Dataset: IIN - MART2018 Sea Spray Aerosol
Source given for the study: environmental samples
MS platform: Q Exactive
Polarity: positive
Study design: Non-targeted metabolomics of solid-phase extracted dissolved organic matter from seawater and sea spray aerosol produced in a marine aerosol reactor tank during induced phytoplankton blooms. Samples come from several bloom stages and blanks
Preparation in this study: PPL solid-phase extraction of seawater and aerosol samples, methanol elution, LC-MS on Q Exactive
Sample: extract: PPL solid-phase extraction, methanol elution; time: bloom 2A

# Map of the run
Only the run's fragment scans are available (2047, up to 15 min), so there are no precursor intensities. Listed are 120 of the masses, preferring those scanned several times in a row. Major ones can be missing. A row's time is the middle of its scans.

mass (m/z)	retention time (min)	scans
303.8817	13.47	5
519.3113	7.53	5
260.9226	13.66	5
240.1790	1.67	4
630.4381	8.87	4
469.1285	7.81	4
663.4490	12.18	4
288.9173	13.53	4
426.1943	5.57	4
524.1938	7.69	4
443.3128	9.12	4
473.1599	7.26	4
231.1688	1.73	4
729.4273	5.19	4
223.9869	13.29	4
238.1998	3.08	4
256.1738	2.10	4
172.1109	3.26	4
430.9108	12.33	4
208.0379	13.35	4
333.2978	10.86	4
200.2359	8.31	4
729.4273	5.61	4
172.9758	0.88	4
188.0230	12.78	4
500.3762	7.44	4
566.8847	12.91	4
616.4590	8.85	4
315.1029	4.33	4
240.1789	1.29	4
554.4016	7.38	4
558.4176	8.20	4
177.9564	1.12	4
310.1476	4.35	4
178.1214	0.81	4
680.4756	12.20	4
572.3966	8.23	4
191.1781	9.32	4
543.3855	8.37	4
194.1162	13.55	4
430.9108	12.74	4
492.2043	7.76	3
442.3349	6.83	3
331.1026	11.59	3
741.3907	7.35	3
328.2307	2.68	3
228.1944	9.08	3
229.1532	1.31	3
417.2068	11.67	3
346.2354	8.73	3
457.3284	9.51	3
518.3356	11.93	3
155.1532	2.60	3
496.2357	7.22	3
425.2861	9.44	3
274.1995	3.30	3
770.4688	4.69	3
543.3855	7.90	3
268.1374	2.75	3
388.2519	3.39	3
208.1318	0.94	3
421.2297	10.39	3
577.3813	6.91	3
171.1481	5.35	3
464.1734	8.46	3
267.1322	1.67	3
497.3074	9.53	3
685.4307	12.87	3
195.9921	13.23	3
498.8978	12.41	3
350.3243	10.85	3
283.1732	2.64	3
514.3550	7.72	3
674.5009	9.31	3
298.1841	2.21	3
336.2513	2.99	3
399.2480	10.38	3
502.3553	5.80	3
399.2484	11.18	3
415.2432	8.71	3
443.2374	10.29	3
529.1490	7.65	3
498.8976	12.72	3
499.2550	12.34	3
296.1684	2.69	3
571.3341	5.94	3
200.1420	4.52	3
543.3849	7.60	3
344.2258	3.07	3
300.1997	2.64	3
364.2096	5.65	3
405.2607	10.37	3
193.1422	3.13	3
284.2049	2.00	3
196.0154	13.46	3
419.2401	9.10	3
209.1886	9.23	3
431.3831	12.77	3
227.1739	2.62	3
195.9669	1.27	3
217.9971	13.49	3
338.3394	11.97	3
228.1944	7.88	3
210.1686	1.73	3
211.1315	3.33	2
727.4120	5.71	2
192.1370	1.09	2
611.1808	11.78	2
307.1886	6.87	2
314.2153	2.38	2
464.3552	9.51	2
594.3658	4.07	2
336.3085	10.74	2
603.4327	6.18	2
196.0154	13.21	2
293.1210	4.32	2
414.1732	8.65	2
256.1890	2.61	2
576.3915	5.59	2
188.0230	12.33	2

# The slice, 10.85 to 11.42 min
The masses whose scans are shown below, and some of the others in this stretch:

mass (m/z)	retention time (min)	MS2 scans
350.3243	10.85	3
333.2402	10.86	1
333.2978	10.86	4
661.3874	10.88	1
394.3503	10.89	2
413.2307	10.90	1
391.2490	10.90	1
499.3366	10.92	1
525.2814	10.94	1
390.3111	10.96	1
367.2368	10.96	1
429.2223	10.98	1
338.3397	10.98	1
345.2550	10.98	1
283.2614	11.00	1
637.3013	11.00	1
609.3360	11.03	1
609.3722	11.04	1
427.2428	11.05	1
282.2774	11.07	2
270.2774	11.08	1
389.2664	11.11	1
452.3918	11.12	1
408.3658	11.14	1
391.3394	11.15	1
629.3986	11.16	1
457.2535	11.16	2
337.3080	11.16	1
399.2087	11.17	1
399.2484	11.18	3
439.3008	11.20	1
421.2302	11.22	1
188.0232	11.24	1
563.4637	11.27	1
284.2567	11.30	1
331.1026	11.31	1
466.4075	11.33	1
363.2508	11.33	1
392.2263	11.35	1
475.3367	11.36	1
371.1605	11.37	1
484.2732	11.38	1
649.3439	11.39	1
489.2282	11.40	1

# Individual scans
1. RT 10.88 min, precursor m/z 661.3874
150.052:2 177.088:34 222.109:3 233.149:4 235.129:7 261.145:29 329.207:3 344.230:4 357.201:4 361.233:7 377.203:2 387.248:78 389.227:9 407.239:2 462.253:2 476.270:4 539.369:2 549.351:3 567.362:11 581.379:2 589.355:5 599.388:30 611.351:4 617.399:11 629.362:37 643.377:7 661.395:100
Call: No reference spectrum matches. Tentative formulas, best first: C35H58NaO10+, score 0.17. Neutral losses: CH4O to 629.362, CO2 to 617.399.

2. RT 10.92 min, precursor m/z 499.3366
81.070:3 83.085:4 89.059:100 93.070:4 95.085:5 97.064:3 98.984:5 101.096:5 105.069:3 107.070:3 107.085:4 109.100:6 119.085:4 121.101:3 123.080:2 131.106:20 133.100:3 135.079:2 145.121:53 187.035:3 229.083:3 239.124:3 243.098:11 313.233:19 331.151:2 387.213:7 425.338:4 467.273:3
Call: Likely formula C24H51O8P ([M+H]+, ion C24H52O8P+). Confidence 0.89. Class: Organic phosphoric acids and derivatives.
Peak formulas, by exact mass:
243.098 = C8H20O6P+
145.121 = C8H17O2+
131.106 = C7H15O2+
109.100 = C8H13+
101.096 = C6H13O+
98.984 = H4O4P+
95.085 = C7H11+
89.059 = C4H9O2+
83.085 = C6H11+

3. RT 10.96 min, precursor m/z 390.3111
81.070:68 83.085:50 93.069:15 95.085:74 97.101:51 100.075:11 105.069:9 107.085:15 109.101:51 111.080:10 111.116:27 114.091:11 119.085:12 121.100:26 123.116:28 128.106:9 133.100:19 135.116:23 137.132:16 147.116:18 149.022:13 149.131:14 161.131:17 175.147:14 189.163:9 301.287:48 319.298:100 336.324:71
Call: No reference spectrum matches. Formula: undetermined. Fragments with one fitting formula: 161.131 C12H17+, 149.131 C11H17+, 147.116 C11H15+, 137.132 C10H17+, 135.116 C10H15+, 133.100 C10H13+, 128.106 C7H14NO+, 123.116 C9H15+, 121.100 C9H13+, 119.085 C9H11+, 114.091 C6H12NO+, 111.116 C8H15+, 111.080 C7H11O+, 109.101 C8H13+, 107.085 C8H11+, 105.069 C8H9+, 100.075 C5H10NO+, 97.101 C7H13+, 95.085 C7H11+, 93.069 C7H9+, 83.085 C6H11+, 81.070 C6H9+.

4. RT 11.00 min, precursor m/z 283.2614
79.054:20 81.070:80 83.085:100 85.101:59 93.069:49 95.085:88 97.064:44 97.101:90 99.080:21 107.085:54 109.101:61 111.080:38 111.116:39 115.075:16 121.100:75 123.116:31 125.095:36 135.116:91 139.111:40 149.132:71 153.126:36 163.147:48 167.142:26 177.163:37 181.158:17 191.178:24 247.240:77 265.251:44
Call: The ion is C18H35O2+. Confidence 1.00.
Peak formulas, by exact mass:
265.251 = C18H33O+ (loss of H2O)
247.240 = C18H31+ (loss of 2 H2O)
181.158 = C12H21O+ (loss of C6H14O)
167.142 = C11H19O+ (loss of C7H16O)
153.126 = C10H17O+ (loss of C8H18O)
149.132 = C11H17+
139.111 = C9H15O+ (loss of C9H20O)
135.116 = C10H15+
125.095 = C8H13O+ (loss of C10H22O)
123.116 = C9H15+ (loss of C9H20O2)
121.100 = C9H13+
115.075 = C6H11O2+ (loss of C12H24)
111.116 = C8H15+ (loss of C10H20O2)
111.080 = C7H11O+ (loss of C11H24O)
109.101 = C8H13+ (loss of C10H22O2)
107.085 = C8H11+
99.080 = C6H11O+ (loss of C12H24O)
97.101 = C7H13+ (loss of C11H22O2)
97.064 = C6H9O+ (loss of C12H26O)
95.085 = C7H11+ (loss of C11H24O2)
93.069 = C7H9+
85.101 = C6H13+ (loss of C12H22O2)
83.085 = C6H11+
81.070 = C6H9+
79.054 = C6H7+

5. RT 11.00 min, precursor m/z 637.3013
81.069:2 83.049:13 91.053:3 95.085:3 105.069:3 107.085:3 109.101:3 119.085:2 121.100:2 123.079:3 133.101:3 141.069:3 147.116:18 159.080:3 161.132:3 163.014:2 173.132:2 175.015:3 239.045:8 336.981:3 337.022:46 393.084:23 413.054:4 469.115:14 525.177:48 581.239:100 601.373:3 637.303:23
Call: Tentatively CC(C)(C)c1ccc(OP2(=O)OCC3(CO2)COP(=O)(Oc2ccc(C(C)(C)C)cc2C(C)(C)C)OC3)c(C(C)(C)C)c1 (C33H50O8P2, [M+H]+). Confidence 0.63.
Peak formulas, by exact mass:
637.303 = C33H51O8P2+ precursor
581.239 = C29H43O8P2+ (loss of C4H8)
525.177 = C25H35O8P2+ (loss of C8H16)
469.115 = C21H27O8P2+ (loss of C12H24)
393.084 = C15H23O8P2+
337.022 = C11H15O8P2+
239.045 = C11H12O4P+
147.116 = C11H15+
83.049 = C5H7O+
Ranked candidates for C33H50O8P2 [M+H]+:
CC(C)(C)c1ccc(OP2(=O)OCC3(CO2)COP(=O)(Oc2ccc(C(C)(C)C)cc2C(C)(C)C)OC3)c(C(C)(C)C)c1 0.63
not listed 0.37

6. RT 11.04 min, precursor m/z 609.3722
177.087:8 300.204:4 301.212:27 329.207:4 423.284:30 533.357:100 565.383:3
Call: Likely formula C35H54O7 ([M+Na]+, ion C35H54NaO7+). Confidence 0.99.
Peak formulas, by exact mass:
533.357 = C33H50NaO4+ (loss of C2H4O3)
423.284 = C26H40NaO3+ (loss of C9H14O4)
301.212 = C18H30NaO2+
177.087 = C9H14NaO2+

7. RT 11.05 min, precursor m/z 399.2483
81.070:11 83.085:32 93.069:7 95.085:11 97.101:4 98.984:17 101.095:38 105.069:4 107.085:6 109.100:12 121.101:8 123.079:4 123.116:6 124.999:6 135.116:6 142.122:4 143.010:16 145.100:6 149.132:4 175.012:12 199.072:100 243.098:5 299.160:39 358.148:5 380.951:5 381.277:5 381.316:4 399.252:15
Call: Likely Tri(butoxyethyl)phosphate, CCCCOCCOP(=O)(OCCOCCCC)OCCOCCCC (C18H39O7P, [M+H]+). Confidence 0.72. Class: Organic phosphoric acids and derivatives.
Peak formulas, by exact mass:
399.252 = C18H40O7P+ precursor
299.160 = C12H28O6P+ (loss of C6H12O)
243.098 = C8H20O6P+ (loss of C10H20O)
199.072 = C6H16O5P+
145.100 = C11H13+
143.010 = C2H8O5P+
135.116 = C10H15+
124.999 = C2H6O4P+
123.116 = C9H15+
123.079 = C8H11O+
121.101 = C9H13+
109.100 = C8H13+
107.085 = C8H11+
105.069 = C8H9+
101.095 = C6H13O+
98.984 = H4O4P+
97.101 = C7H13+
95.085 = C7H11+
93.069 = C7H9+
83.085 = C6H11+
81.070 = C6H9+
Ranked candidates for C18H39O7P [M+H]+:
Tri(butoxyethyl)phosphate, CCCCOCCOP(=O)(OCCOCCCC)OCCOCCCC 0.72
not listed 0.28

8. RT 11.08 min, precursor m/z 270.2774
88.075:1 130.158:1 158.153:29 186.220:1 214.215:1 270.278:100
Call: Likely N-octylnonanamide, CCCCCCCCNC(=O)CCCCCCCC (C17H35NO, [M+H]+). Confidence 0.71. Class: Fatty Acyls.
Peak formulas, by exact mass:
270.278 = C17H36NO+ precursor
158.153 = C9H20NO+ (loss of C8H16)
130.158 = C8H20N+ (loss of C9H16O)
Ranked candidates for C17H35NO [M+H]+:
N-octylnonanamide, CCCCCCCCNC(=O)CCCCCCCC 0.71
7-methyl-N-octyloctanamide, CCCCCCCCNC(=O)CCCCCC(C)C 0.08
not listed 0.21

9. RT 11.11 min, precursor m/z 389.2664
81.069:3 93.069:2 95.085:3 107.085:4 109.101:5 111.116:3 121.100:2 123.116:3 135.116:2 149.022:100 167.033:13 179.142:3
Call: The ion is C24H37O4+. Confidence 0.99. Class: Benzene and substituted derivatives.
Peak formulas, by exact mass:
167.033 = C8H7O4+
149.022 = C8H5O3+
109.101 = C8H13+

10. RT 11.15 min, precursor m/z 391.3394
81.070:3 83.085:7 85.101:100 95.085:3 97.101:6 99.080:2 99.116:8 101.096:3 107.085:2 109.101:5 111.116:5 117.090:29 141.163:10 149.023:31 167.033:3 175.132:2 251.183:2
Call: Likely formula C22H46O5 ([M+H]+, ion C22H47O5+). Confidence 0.94. Class: Organooxygen compounds.
Peak formulas, by exact mass:
141.163 = C10H21+
117.090 = C6H13O2+
111.116 = C8H15+
109.101 = C8H13+
99.116 = C7H15+
97.101 = C7H13+
85.101 = C6H13+
83.085 = C6H11+

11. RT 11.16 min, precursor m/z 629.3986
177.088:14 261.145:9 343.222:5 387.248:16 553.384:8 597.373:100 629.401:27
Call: Likely formula C35H58O8 ([M+Na]+, ion C35H58NaO8+). Confidence 0.98.
Peak formulas, by exact mass:
629.401 = C35H58NaO8+ precursor
597.373 = C34H54NaO7+ (loss of CH4O)
387.248 = C22H36NaO4+
343.222 = C20H32NaO3+
261.145 = C14H22NaO3+
177.088 = C9H14NaO2+

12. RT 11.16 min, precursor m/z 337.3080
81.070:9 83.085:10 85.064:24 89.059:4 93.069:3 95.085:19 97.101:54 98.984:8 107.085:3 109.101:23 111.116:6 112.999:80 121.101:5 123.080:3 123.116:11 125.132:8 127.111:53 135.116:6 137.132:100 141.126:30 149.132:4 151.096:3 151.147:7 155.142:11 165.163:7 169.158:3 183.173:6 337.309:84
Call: The ion is C22H41O2+. Confidence 0.95.
Peak formulas, by exact mass:
337.309 = C22H41O2+ precursor
183.173 = C12H23O+ (loss of C10H18O)
165.163 = C12H21+ (loss of C10H20O2)
155.142 = C10H19O+ (loss of C12H22O)
151.147 = C11H19+ (loss of C11H22O2)
141.126 = C9H17O+ (loss of C13H24O)
137.132 = C10H17+
135.116 = C10H15+
127.111 = C8H15O+
125.132 = C9H17+
123.116 = C9H15+
121.101 = C9H13+
111.116 = C8H15+
109.101 = C8H13+
97.101 = C7H13+
95.085 = C7H11+
85.064 = C5H9O+
83.085 = C6H11+
81.070 = C6H9+

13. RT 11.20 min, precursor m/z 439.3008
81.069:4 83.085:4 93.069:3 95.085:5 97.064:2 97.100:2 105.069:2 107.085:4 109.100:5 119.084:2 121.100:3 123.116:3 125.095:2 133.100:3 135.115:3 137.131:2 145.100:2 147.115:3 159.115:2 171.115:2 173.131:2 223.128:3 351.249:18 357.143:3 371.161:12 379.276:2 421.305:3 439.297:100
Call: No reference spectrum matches. Formula: undetermined. Fragments with one fitting formula: 173.131 C13H17+, 159.115 C12H15+, 133.100 C10H13+, 125.095 C8H13O+, 123.116 C9H15+, 121.100 C9H13+, 119.084 C9H11+, 109.100 C8H13+, 107.085 C8H11+, 105.069 C8H9+, 97.100 C7H13+, 97.064 C6H9O+, 95.085 C7H11+, 93.069 C7H9+, 83.085 C6H11+, 81.069 C6H9+.

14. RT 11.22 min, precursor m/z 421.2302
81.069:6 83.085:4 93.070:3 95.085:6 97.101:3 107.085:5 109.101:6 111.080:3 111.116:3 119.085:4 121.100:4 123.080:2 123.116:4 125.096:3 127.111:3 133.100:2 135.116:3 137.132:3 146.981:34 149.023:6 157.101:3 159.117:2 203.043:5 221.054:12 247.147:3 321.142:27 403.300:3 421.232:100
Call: Comes out with scan 7, and together they fit one molecule, C18H39O7P, as [M+H]+ there and [M+Na]+ here. Likely Tri(butoxyethyl)phosphate, CCCCOCCOP(=O)(OCCOCCCC)OCCOCCCC (C18H39O7P, [M+Na]+). Confidence 0.77. Class: Organic phosphoric acids and derivatives.
Peak formulas, by exact mass:
421.232 = C18H39NaO7P+ precursor
321.142 = C12H27NaO6P+ (loss of C6H12O)
221.054 = C6H15NaO5P+
203.043 = C6H13NaO4P+
159.117 = C12H15+
157.101 = C12H13+
146.981 = C2H5NaO4P+
137.132 = C10H17+
135.116 = C10H15+
133.100 = C10H13+
127.111 = C8H15O+
125.096 = C8H13O+
123.116 = C9H15+
123.080 = C8H11O+
121.100 = C9H13+
119.085 = C9H11+
111.116 = C8H15+
111.080 = C7H11O+
109.101 = C8H13+
107.085 = C8H11+
97.101 = C7H13+
95.085 = C7H11+
93.070 = C7H9+
83.085 = C6H11+
81.069 = C6H9+
Ranked candidates for C18H39O7P [M+Na]+:
Tri(butoxyethyl)phosphate, CCCCOCCOP(=O)(OCCOCCCC)OCCOCCCC 0.77
tris(6-hydroxyhexyl) phosphate, O=P(OCCCCCCO)(OCCCCCCO)OCCCCCCO 0.06
tris[2-(2-methylpropoxy)ethyl] phosphate, CC(C)COCCOP(=O)(OCCOCC(C)C)OCCOCC(C)C 0.05
not listed 0.12

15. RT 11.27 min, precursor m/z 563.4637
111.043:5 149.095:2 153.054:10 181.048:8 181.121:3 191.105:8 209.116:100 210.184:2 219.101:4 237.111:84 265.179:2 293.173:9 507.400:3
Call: Likely formula C35H62O5 ([M+H]+, ion C35H63O5+). Confidence 0.97.
Peak formulas, by exact mass:
293.173 = C17H25O4+
237.111 = C13H17O4+
209.116 = C12H17O3+
191.105 = C12H15O2+
181.048 = C9H9O4+
153.054 = C8H9O3+
111.043 = C6H7O2+

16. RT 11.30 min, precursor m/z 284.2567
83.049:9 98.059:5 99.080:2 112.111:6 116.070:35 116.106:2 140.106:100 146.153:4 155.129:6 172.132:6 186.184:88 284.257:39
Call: Likely formula C17H33NO2 ([M+H]+, ion C17H34NO2+). Confidence 0.78.
Peak formulas, by exact mass:
284.257 = C17H34NO2+ precursor
186.184 = C11H24NO+ (loss of C6H10O)
172.132 = C9H18NO2+ (loss of C8H16)
140.106 = C8H14NO+ (loss of C9H20O)
116.070 = C5H10NO2+ (loss of C12H24)
112.111 = C7H14N+ (loss of C10H20O2)
98.059 = C5H8NO+ (loss of C12H26O)
83.049 = C5H7O+
Ranked candidates for C17H33NO2 [M+H]+:
2,2,6,6-tetramethyl-1-octoxypiperidin-4-one, CCCCCCCCON1C(C)(C)CC(=O)CC1(C)C 0.45
2,2,6,6-tetramethyl-1-octan-2-yloxypiperidin-4-one, CCCCCCC(C)ON1C(C)(C)CC(=O)CC1(C)C 0.03
not listed 0.52

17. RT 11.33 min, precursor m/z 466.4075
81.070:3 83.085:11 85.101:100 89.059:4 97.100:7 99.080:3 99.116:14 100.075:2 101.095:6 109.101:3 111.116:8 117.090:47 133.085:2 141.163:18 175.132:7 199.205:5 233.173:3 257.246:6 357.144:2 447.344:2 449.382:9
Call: Likely formula C25H52O6 ([M+NH4]+, ion C25H56NO6+). Confidence 0.96. Class: Organooxygen compounds.
Peak formulas, by exact mass:
199.205 = C13H27O+
175.132 = C9H19O3+
141.163 = C10H21+
117.090 = C6H13O2+
111.116 = C8H15+
101.095 = C6H13O+
99.116 = C7H15+
97.100 = C7H13+
85.101 = C6H13+
83.085 = C6H11+
Ranked candidates for C25H52O6 [M+NH4]+:
CCCCCCCCCCOCC(C)OCC(C)OCC(C)OCC(C)OCC(C)O (in silico) 0.19
CCCCCCCCCCOC(C)COC(C)COC(C)COC(C)COC(C)CO 0.04
not listed 0.77

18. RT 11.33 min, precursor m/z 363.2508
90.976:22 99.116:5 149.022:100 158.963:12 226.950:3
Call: Tentatively Diheptyl phthalate, CCCCCCCOC(=O)c1ccccc1C(=O)OCCCCCCC or a related isomer (C22H34O4, [M+H]+). Confidence 0.56. Class: Benzene and substituted derivatives.
Peak formulas, by exact mass:
149.022 = C8H5O3+
99.116 = C7H15+

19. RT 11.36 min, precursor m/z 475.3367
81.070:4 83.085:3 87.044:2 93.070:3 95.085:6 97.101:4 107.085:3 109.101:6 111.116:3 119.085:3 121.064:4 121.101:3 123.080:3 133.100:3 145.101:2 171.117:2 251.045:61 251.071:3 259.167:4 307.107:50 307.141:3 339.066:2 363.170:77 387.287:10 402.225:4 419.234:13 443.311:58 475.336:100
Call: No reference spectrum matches. Formula: undetermined. Neutral losses: CH4O to 443.311. Fragments with one fitting formula: 121.064 C8H9O+, 109.101 C8H13+, 95.085 C7H11+.

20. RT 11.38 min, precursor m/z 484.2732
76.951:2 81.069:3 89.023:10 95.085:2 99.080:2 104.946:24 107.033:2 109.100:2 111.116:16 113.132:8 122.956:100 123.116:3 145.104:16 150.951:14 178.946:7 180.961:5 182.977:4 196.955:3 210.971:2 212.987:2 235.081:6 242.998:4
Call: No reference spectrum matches. Tentative formulas, best first: C22H46NO6S2+, score 0.08. Fragments with one fitting formula: 113.132 C8H17+, 111.116 C8H15+, 89.023 C3H5O3+.

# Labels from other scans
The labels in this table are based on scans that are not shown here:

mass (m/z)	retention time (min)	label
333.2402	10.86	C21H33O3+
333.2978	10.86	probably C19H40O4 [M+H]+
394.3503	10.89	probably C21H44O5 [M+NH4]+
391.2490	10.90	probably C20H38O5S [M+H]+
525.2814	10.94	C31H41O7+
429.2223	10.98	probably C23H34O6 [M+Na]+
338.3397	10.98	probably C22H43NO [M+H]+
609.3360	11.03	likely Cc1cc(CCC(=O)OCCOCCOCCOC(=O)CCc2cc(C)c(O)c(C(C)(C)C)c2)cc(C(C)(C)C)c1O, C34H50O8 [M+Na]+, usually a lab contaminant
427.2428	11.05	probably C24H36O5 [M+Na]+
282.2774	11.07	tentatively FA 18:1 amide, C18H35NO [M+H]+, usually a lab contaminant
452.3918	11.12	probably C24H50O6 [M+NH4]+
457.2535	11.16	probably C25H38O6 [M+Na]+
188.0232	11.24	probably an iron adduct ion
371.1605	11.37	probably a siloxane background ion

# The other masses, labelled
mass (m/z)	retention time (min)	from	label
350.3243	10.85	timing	probably [M+NH4]+ of the molecule that gives 333.2978 (C19H40O4)
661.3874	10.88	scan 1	not assigned
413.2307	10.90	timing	probably [M+Na]+ of the molecule that gives 391.2490 (C20H38O5S)
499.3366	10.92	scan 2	probably C24H51O8P [M+H]+
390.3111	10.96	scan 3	not assigned
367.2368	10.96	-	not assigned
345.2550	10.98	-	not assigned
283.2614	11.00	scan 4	C18H35O2+
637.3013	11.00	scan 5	tentatively CC(C)(C)c1ccc(OP2(=O)OCC3(CO2)COP(=O)(Oc2ccc(C(C)(C)C)cc2C(C)(C)C)OC3)c(C(C)(C)C)c1, C33H50O8P2 [M+H]+, usually a lab contaminant
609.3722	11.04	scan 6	probably C35H54O7 [M+Na]+
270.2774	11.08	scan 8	likely N-octylnonanamide, C17H35NO [M+H]+, usually a lab contaminant
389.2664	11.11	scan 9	C24H37O4+
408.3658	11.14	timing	probably [M+NH4]+ of the molecule that gives 391.3394 (C22H46O5)
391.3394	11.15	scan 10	probably C22H46O5 [M+H]+
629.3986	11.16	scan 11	probably C35H58O8 [M+Na]+
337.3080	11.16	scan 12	C22H41O2+
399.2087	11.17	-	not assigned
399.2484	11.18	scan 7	likely Tri(butoxyethyl)phosphate, C18H39O7P [M+H]+, usually a lab contaminant
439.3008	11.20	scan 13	not assigned
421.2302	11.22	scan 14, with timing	probably [M+Na]+ of the molecule that gives 399.2484 (likely Tri(butoxyethyl)phosphate), usually a lab contaminant
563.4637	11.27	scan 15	probably C35H62O5 [M+H]+
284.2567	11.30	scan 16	probably C17H33NO2 [M+H]+
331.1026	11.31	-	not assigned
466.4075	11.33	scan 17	probably C25H52O6 [M+NH4]+
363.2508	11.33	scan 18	tentatively Diheptyl phthalate or an isomer, C22H34O4 [M+H]+, usually a lab contaminant
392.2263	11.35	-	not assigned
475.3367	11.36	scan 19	not assigned
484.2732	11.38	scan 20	not assigned
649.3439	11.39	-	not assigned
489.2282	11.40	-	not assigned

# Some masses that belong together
- At 10.86 min, 2 masses probably come from one molecule, C19H40O4: 333.2978 [M+H]+ and 350.3243 [M+NH4]+.
- At 10.90 min, 2 masses probably come from one molecule, C20H38O5S: 391.2490 [M+H]+ and 413.2307 [M+Na]+.
- At 11.15 min, 2 masses probably come from one molecule, C22H46O5: 391.3394 [M+H]+ and 408.3658 [M+NH4]+.
- At 11.18 min, 2 masses probably come from one molecule, likely Tri(butoxyethyl)phosphate (C18H39O7P), usually a lab contaminant: 399.2484 [M+H]+ and 421.2302 [M+Na]+.